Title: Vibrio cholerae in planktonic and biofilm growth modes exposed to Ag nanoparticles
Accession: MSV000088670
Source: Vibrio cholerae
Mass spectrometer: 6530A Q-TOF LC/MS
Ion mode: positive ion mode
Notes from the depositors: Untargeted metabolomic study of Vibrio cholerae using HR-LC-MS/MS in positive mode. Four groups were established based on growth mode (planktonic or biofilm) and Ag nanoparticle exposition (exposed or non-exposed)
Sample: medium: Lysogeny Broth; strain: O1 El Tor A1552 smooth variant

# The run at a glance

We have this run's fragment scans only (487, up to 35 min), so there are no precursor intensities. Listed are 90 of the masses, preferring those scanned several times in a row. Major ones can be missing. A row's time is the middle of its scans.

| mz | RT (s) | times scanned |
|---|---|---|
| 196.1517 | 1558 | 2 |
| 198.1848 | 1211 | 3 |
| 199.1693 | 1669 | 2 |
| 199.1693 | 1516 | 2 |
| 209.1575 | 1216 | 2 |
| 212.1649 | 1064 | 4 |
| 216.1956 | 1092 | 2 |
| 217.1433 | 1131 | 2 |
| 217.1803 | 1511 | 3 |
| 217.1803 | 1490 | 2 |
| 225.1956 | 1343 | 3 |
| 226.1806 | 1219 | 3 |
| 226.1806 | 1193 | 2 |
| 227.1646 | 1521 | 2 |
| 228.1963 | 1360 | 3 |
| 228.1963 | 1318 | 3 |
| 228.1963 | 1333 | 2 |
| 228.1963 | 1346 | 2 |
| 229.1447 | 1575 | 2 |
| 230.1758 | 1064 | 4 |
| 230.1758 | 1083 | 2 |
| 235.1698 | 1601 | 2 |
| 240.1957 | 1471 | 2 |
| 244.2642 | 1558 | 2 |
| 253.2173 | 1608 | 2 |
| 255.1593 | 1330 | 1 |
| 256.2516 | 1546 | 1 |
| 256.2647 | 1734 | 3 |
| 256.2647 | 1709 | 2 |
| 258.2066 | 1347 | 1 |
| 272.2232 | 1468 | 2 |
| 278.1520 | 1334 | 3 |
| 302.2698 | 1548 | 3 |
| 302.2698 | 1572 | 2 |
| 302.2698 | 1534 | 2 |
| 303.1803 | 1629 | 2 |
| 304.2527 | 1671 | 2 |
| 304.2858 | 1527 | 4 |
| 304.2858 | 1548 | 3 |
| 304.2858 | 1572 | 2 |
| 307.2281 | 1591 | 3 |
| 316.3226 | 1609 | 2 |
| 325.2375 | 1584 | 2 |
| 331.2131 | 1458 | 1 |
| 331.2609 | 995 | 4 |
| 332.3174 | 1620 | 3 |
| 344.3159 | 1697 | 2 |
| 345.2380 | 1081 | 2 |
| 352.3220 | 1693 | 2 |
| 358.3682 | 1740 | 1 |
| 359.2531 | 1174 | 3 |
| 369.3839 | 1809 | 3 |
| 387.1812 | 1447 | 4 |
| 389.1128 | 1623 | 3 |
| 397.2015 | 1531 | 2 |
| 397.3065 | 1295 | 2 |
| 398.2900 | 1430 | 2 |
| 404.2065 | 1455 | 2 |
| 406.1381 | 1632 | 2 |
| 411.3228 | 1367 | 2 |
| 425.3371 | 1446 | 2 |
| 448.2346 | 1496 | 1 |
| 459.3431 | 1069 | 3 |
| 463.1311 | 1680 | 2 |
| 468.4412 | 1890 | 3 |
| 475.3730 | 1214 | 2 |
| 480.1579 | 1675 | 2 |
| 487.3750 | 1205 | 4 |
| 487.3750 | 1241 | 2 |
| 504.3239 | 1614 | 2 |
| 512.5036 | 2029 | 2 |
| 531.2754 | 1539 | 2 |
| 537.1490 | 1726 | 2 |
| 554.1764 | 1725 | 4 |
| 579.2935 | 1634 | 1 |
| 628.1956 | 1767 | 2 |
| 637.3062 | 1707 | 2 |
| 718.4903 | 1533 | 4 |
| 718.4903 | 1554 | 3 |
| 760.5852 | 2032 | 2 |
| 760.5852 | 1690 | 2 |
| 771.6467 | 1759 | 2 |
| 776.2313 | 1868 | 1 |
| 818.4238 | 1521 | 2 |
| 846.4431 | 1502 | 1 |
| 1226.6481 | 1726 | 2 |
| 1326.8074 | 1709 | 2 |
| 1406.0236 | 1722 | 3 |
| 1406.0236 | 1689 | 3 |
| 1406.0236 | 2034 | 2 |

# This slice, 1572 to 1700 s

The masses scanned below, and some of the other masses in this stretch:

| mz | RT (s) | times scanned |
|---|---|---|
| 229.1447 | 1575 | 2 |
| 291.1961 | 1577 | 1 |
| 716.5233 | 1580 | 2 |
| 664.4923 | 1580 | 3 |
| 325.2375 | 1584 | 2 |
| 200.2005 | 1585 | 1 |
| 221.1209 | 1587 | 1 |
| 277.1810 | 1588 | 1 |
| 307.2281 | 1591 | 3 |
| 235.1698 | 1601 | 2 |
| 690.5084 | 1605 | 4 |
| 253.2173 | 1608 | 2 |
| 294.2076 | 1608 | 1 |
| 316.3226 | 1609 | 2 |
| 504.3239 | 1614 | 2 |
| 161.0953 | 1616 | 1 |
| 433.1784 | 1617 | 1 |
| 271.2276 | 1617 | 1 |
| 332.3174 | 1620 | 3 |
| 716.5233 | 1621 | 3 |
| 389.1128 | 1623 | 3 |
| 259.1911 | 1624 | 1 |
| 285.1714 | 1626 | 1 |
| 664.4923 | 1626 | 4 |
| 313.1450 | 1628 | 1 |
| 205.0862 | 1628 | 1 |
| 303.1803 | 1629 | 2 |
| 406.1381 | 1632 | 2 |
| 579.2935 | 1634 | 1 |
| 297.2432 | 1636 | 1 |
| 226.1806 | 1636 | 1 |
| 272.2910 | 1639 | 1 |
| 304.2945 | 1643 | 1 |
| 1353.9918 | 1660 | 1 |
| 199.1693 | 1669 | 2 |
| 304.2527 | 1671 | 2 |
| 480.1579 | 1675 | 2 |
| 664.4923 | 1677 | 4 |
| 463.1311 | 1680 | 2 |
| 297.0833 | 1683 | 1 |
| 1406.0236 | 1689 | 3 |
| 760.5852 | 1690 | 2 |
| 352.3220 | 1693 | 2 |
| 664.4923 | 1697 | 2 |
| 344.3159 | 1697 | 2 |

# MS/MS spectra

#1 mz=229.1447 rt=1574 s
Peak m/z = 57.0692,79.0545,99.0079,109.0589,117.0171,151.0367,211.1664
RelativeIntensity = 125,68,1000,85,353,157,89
Likely formula C12H20O4 ([M+H]+, ion C12H21O4+).
Peak assignments: 117.0171 C4H5O4+; 99.0079 C4H3O3+; 79.0545 C6H7+; 57.0692 C4H9+

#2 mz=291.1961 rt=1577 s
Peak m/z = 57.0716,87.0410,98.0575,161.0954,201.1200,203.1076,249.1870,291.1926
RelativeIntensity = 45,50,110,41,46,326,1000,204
Best ion formula, uncertain: C18H27O3+. A better scan would help confirm this.

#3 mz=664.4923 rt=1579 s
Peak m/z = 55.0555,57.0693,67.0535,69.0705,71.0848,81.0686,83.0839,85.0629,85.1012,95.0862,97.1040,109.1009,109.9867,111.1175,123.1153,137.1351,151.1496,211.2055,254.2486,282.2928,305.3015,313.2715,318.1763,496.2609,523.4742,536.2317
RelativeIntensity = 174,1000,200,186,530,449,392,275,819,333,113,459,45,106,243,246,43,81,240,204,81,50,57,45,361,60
Level 3: PE 30:0 | C35H70NO8P | [M+H]+.
Peak assignments: 523.4742 C33H63O4+; 313.2715 C19H37O3+; 254.2486 C16H32NO+; 211.2055 C14H27O+; 123.1153 C9H15+; 111.1175 C8H15+; 109.9867 C4NO3+; 109.1009 C8H13+; 95.0862 C7H11+; 85.1012 C6H13+; 81.0686 C6H9+; 71.0848 C5H11+; 69.0705 C5H9+; 67.0535 C5H7+; 57.0693 C4H9+

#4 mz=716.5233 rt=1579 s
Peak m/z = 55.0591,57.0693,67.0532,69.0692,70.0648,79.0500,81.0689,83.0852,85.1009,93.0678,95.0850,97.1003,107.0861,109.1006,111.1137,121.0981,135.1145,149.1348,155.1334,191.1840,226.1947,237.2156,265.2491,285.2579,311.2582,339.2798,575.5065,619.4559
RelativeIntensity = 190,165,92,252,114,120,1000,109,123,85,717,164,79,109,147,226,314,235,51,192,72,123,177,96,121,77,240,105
Likely the lipid PE 34:2 (C39H74NO8P, [M+H]+).
Peak assignments: 311.2582 C19H35O3+; 285.2579 C21H33+; 109.1006 C8H13+; 107.0861 C8H11+; 97.1003 C7H13+; 95.0850 C7H11+; 85.1009 C6H13+; 83.0852 C6H11+; 81.0689 C6H9+; 70.0648 C4H8N+; 69.0692 C5H9+; 67.0532 C5H7+; 57.0693 C4H9+

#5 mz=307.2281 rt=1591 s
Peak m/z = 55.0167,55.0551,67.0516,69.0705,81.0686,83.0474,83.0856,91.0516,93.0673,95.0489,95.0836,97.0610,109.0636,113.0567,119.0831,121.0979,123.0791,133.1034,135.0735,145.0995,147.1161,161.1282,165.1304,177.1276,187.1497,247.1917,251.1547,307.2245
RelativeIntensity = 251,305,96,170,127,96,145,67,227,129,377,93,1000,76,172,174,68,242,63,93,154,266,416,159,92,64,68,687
Composition C19H31O3+; not identified further.
Peak assignments: 307.2245 precursor; 177.1276 C12H17O+; 147.1161 C11H15+; 123.0791 C8H11O+; 109.0636 C7H9O+; 95.0489 C6H7O+; 83.0856 C6H11+; 81.0686 C6H9+; 69.0705 C5H9+; 55.0551 C4H7+; 55.0167 C3H3O+

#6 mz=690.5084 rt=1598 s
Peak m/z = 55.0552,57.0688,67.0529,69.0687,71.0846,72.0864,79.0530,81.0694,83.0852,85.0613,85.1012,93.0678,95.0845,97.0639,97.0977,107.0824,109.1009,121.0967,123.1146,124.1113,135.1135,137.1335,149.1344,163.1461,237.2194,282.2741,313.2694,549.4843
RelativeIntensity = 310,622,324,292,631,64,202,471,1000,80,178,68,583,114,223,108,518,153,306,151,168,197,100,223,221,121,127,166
Lipid PE 32:1 (C37H72NO8P, [M+H]+); chains and positions are not fixed.
Peak assignments: 549.4843 C35H65O4+; 237.2194 C16H29O+; 124.1113 C8H14N+; 109.1009 C8H13+; 97.0639 C6H9O+; 95.0845 C7H11+; 85.1012 C6H13+; 83.0852 C6H11+; 81.0694 C6H9+; 79.0530 C6H7+; 71.0846 C5H11+; 69.0687 C5H9+; 67.0529 C5H7+; 57.0688 C4H9+; 55.0552 C4H7+

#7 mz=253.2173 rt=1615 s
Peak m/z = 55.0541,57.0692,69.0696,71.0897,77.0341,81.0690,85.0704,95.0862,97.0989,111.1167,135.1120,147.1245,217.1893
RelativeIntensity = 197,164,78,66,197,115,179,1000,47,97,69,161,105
Likely formula C16H28O2 ([M+H]+, ion C16H29O2+).
Peak assignments: 111.1167 C8H15+; 95.0862 C7H11+; 81.0690 C6H9+; 69.0696 C5H9+; 57.0692 C4H9+; 55.0541 C4H7+
Chance of each structure for C16H28O2 [M+H]+: 3,7-Dimethyl-2,6-octadienyl hexanoate, CCCCCC(=O)OCC=C(C)CCC=C(C)C (24%); Cioteronel, CCC(CCCCC1CCC2CC(=O)CC12)OC (5%); Geranyl 2-ethylbutyrate, CCC(CC)C(=O)OCC=C(C)CCC=C(C)C (4%); none of these (67%)

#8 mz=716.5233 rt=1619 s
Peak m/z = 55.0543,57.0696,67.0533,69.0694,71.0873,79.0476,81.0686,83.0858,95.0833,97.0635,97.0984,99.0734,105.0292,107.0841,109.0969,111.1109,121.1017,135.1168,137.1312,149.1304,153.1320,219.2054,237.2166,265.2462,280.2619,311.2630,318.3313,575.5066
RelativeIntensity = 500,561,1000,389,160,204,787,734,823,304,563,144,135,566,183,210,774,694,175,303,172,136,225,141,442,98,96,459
Level 3: PE 34:2 | C39H74NO8P | [M+H]+.
Peak assignments: 280.2619 C18H34NO+; 137.1312 C10H17+; 135.1168 C10H15+; 121.1017 C9H13+; 107.0841 C8H11+; 97.0635 C6H9O+; 83.0858 C6H11+; 81.0686 C6H9+; 69.0694 C5H9+; 67.0533 C5H7+; 57.0696 C4H9+; 55.0543 C4H7+

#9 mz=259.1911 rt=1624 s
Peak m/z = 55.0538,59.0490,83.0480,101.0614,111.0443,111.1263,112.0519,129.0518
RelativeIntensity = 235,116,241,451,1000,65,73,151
Likely formula C14H26O4 ([M+H]+, ion C14H27O4+).
Peak assignments: 111.0443 C6H7O2+; 83.0480 C5H7O+; 59.0490 C3H7O+; 55.0538 C4H7+

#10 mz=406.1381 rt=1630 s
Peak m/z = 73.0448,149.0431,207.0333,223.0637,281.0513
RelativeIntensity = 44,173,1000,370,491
Reads as siloxane background ion.

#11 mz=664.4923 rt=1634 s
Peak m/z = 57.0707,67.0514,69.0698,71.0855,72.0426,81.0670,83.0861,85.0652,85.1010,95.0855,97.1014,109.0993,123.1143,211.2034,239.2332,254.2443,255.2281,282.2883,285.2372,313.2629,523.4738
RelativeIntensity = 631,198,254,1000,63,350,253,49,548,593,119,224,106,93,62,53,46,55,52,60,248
Composition C35H71NO8P+; not identified further.
Peak assignments: 523.4738 C33H63O4+; 97.1014 C7H13+; 95.0855 C7H11+; 85.1010 C6H13+; 85.0652 C5H9O+; 83.0861 C6H11+; 71.0855 C5H11+; 69.0698 C5H9+; 57.0707 C4H9+

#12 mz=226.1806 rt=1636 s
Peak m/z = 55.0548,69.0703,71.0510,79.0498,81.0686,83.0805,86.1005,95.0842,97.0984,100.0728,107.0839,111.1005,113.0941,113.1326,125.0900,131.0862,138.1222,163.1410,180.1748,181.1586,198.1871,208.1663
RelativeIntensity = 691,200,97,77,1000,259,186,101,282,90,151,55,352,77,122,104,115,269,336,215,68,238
Composition C13H24NO2+; not identified further.
Peak assignments: 181.1586 C12H21O+ (loss of CH3NO); 180.1748 C12H22N+ (loss of CH2O2); 131.0862 C10H11+; 113.1326 C8H17+; 95.0842 C7H11+; 81.0686 C6H9+; 69.0703 C5H9+; 55.0548 C4H7+

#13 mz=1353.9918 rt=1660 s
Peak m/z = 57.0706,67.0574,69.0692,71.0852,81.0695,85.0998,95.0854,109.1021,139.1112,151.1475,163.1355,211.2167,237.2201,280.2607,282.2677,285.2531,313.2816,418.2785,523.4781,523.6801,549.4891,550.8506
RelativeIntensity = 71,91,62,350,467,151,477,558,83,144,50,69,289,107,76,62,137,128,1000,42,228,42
Low-mass fragments fit 151.1475 C11H19+, 109.1021 C8H13+, 95.0854 C7H11+, 85.0998 C6H13+, 81.0695 C6H9+, 71.0852 C5H11+, 69.0692 C5H9+, 57.0706 C4H9+. No formula scored well. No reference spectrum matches.

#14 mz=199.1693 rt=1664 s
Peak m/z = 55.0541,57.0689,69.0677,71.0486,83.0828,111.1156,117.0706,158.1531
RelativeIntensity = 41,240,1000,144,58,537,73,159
Composition C12H23O2+; not identified further. A better scan would help confirm this. Some main peaks are unassigned, so the spectrum may be mixed.

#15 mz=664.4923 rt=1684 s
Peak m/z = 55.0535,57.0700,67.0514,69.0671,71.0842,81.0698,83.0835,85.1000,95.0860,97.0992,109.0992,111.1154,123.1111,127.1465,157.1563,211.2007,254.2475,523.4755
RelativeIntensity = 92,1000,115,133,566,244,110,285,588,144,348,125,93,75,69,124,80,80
Composition C35H71NO8P+; not identified further.
Peak assignments: 254.2475 C16H32NO+; 111.1154 C8H15+; 95.0860 C7H11+; 85.1000 C6H13+; 81.0698 C6H9+; 71.0842 C5H11+; 57.0700 C4H9+; 55.0535 C4H7+

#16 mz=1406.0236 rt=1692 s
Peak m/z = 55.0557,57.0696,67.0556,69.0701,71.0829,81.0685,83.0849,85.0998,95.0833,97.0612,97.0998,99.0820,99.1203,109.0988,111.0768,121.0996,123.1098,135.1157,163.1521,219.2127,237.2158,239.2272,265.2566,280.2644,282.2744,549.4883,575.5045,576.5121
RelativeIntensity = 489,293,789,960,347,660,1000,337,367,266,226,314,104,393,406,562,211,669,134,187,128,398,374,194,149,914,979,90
Lipid PE 32:0 (C37H74NO8P, [2M+Na]+); chains and positions are not fixed. This ion alone may not settle the call.
Peak assignments: 280.2644 C18H34NO+; 135.1157 C10H15+; 111.0768 C5H12NaO+; 97.0998 C7H13+; 97.0612 C4H10NaO+; 85.0998 C6H13+; 83.0849 C6H11+; 69.0701 C5H9+; 57.0696 C4H9+

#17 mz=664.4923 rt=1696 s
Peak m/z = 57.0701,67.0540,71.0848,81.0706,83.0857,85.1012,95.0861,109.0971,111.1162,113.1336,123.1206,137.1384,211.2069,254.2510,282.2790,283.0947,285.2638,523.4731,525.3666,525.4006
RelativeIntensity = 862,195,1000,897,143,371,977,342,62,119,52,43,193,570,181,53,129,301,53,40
PE 30:0, C35H70NO8P, [M+H]+; phosphatidylethanolamine by its class-specific fragments. Only the total of carbons and double bonds is known.
Peak assignments: 523.4731 C33H63O4+; 282.2790 C18H36NO+; 111.1162 C8H15+; 95.0861 C7H11+; 85.1012 C6H13+; 83.0857 C6H11+; 81.0706 C6H9+; 71.0848 C5H11+; 67.0540 C5H7+; 57.0701 C4H9+

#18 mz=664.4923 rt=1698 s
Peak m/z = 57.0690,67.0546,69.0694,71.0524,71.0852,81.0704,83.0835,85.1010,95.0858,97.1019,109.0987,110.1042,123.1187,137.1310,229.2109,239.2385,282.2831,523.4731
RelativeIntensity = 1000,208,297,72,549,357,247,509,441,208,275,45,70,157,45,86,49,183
Composition C35H71NO8P+; not identified further.
Peak assignments: 523.4731 C33H63O4+; 137.1310 C10H17+; 97.1019 C7H13+; 95.0858 C7H11+; 85.1010 C6H13+; 81.0704 C6H9+; 71.0852 C5H11+; 69.0694 C5H9+; 67.0546 C5H7+; 57.0690 C4H9+

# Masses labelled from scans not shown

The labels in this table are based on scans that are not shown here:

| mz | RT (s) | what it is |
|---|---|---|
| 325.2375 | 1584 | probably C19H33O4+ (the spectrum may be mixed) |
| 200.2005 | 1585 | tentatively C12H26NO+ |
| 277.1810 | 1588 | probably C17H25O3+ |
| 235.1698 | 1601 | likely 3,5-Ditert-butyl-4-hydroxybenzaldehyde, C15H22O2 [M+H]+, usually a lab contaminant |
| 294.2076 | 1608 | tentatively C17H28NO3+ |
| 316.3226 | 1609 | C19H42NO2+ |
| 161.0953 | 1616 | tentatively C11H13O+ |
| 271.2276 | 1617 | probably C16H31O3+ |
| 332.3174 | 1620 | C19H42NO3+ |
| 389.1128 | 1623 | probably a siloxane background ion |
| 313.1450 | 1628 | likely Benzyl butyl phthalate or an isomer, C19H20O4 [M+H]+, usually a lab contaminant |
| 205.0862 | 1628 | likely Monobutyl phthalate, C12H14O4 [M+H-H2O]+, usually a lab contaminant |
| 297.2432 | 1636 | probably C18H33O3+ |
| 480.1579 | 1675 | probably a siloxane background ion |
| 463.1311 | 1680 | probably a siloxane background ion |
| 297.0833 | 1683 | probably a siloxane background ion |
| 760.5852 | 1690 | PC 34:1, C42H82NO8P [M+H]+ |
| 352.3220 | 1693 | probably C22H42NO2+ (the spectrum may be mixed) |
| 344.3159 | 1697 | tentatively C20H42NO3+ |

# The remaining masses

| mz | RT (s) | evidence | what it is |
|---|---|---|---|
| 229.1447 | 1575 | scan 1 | probably C12H20O4 [M+H]+ |
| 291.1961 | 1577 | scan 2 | tentatively C18H27O3+ |
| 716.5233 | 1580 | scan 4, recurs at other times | likely PE 34:2, C39H74NO8P [M+H]+ (perhaps background, or a peak's tail) |
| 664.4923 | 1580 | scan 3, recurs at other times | PE 30:0, C35H70NO8P [M+H]+ (perhaps background, or a peak's tail) |
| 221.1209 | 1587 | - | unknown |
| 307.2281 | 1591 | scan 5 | C19H31O3+ |
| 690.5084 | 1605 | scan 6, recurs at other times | PE 32:1, C37H72NO8P [M+H]+ (perhaps background, or a peak's tail) |
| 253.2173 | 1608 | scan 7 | probably C16H28O2 [M+H]+ |
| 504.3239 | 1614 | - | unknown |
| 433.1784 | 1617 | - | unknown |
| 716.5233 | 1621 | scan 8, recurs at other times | PE 34:2, C39H74NO8P [M+H]+ (perhaps background, or a peak's tail) |
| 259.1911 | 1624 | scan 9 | probably C14H26O4 [M+H]+ |
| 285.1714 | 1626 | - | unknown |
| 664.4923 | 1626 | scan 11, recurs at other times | C35H71NO8P+ (perhaps background, or a peak's tail) |
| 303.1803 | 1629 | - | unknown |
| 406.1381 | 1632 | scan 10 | probably a siloxane background ion |
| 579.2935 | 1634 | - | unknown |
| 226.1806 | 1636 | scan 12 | C13H24NO2+ |
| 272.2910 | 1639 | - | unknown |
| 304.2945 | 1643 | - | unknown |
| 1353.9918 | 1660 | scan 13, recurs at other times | unknown (perhaps background, or a peak's tail) |
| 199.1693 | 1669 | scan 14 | probably C12H23O2+ (the spectrum may be mixed) |
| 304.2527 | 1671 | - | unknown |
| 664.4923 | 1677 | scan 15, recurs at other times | C35H71NO8P+ (perhaps background, or a peak's tail) |
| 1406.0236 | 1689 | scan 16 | likely PE 32:0, C37H74NO8P [2M+Na]+ |
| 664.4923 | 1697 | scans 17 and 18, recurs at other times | PE 30:0, C35H70NO8P [M+H]+ (perhaps background, or a peak's tail) |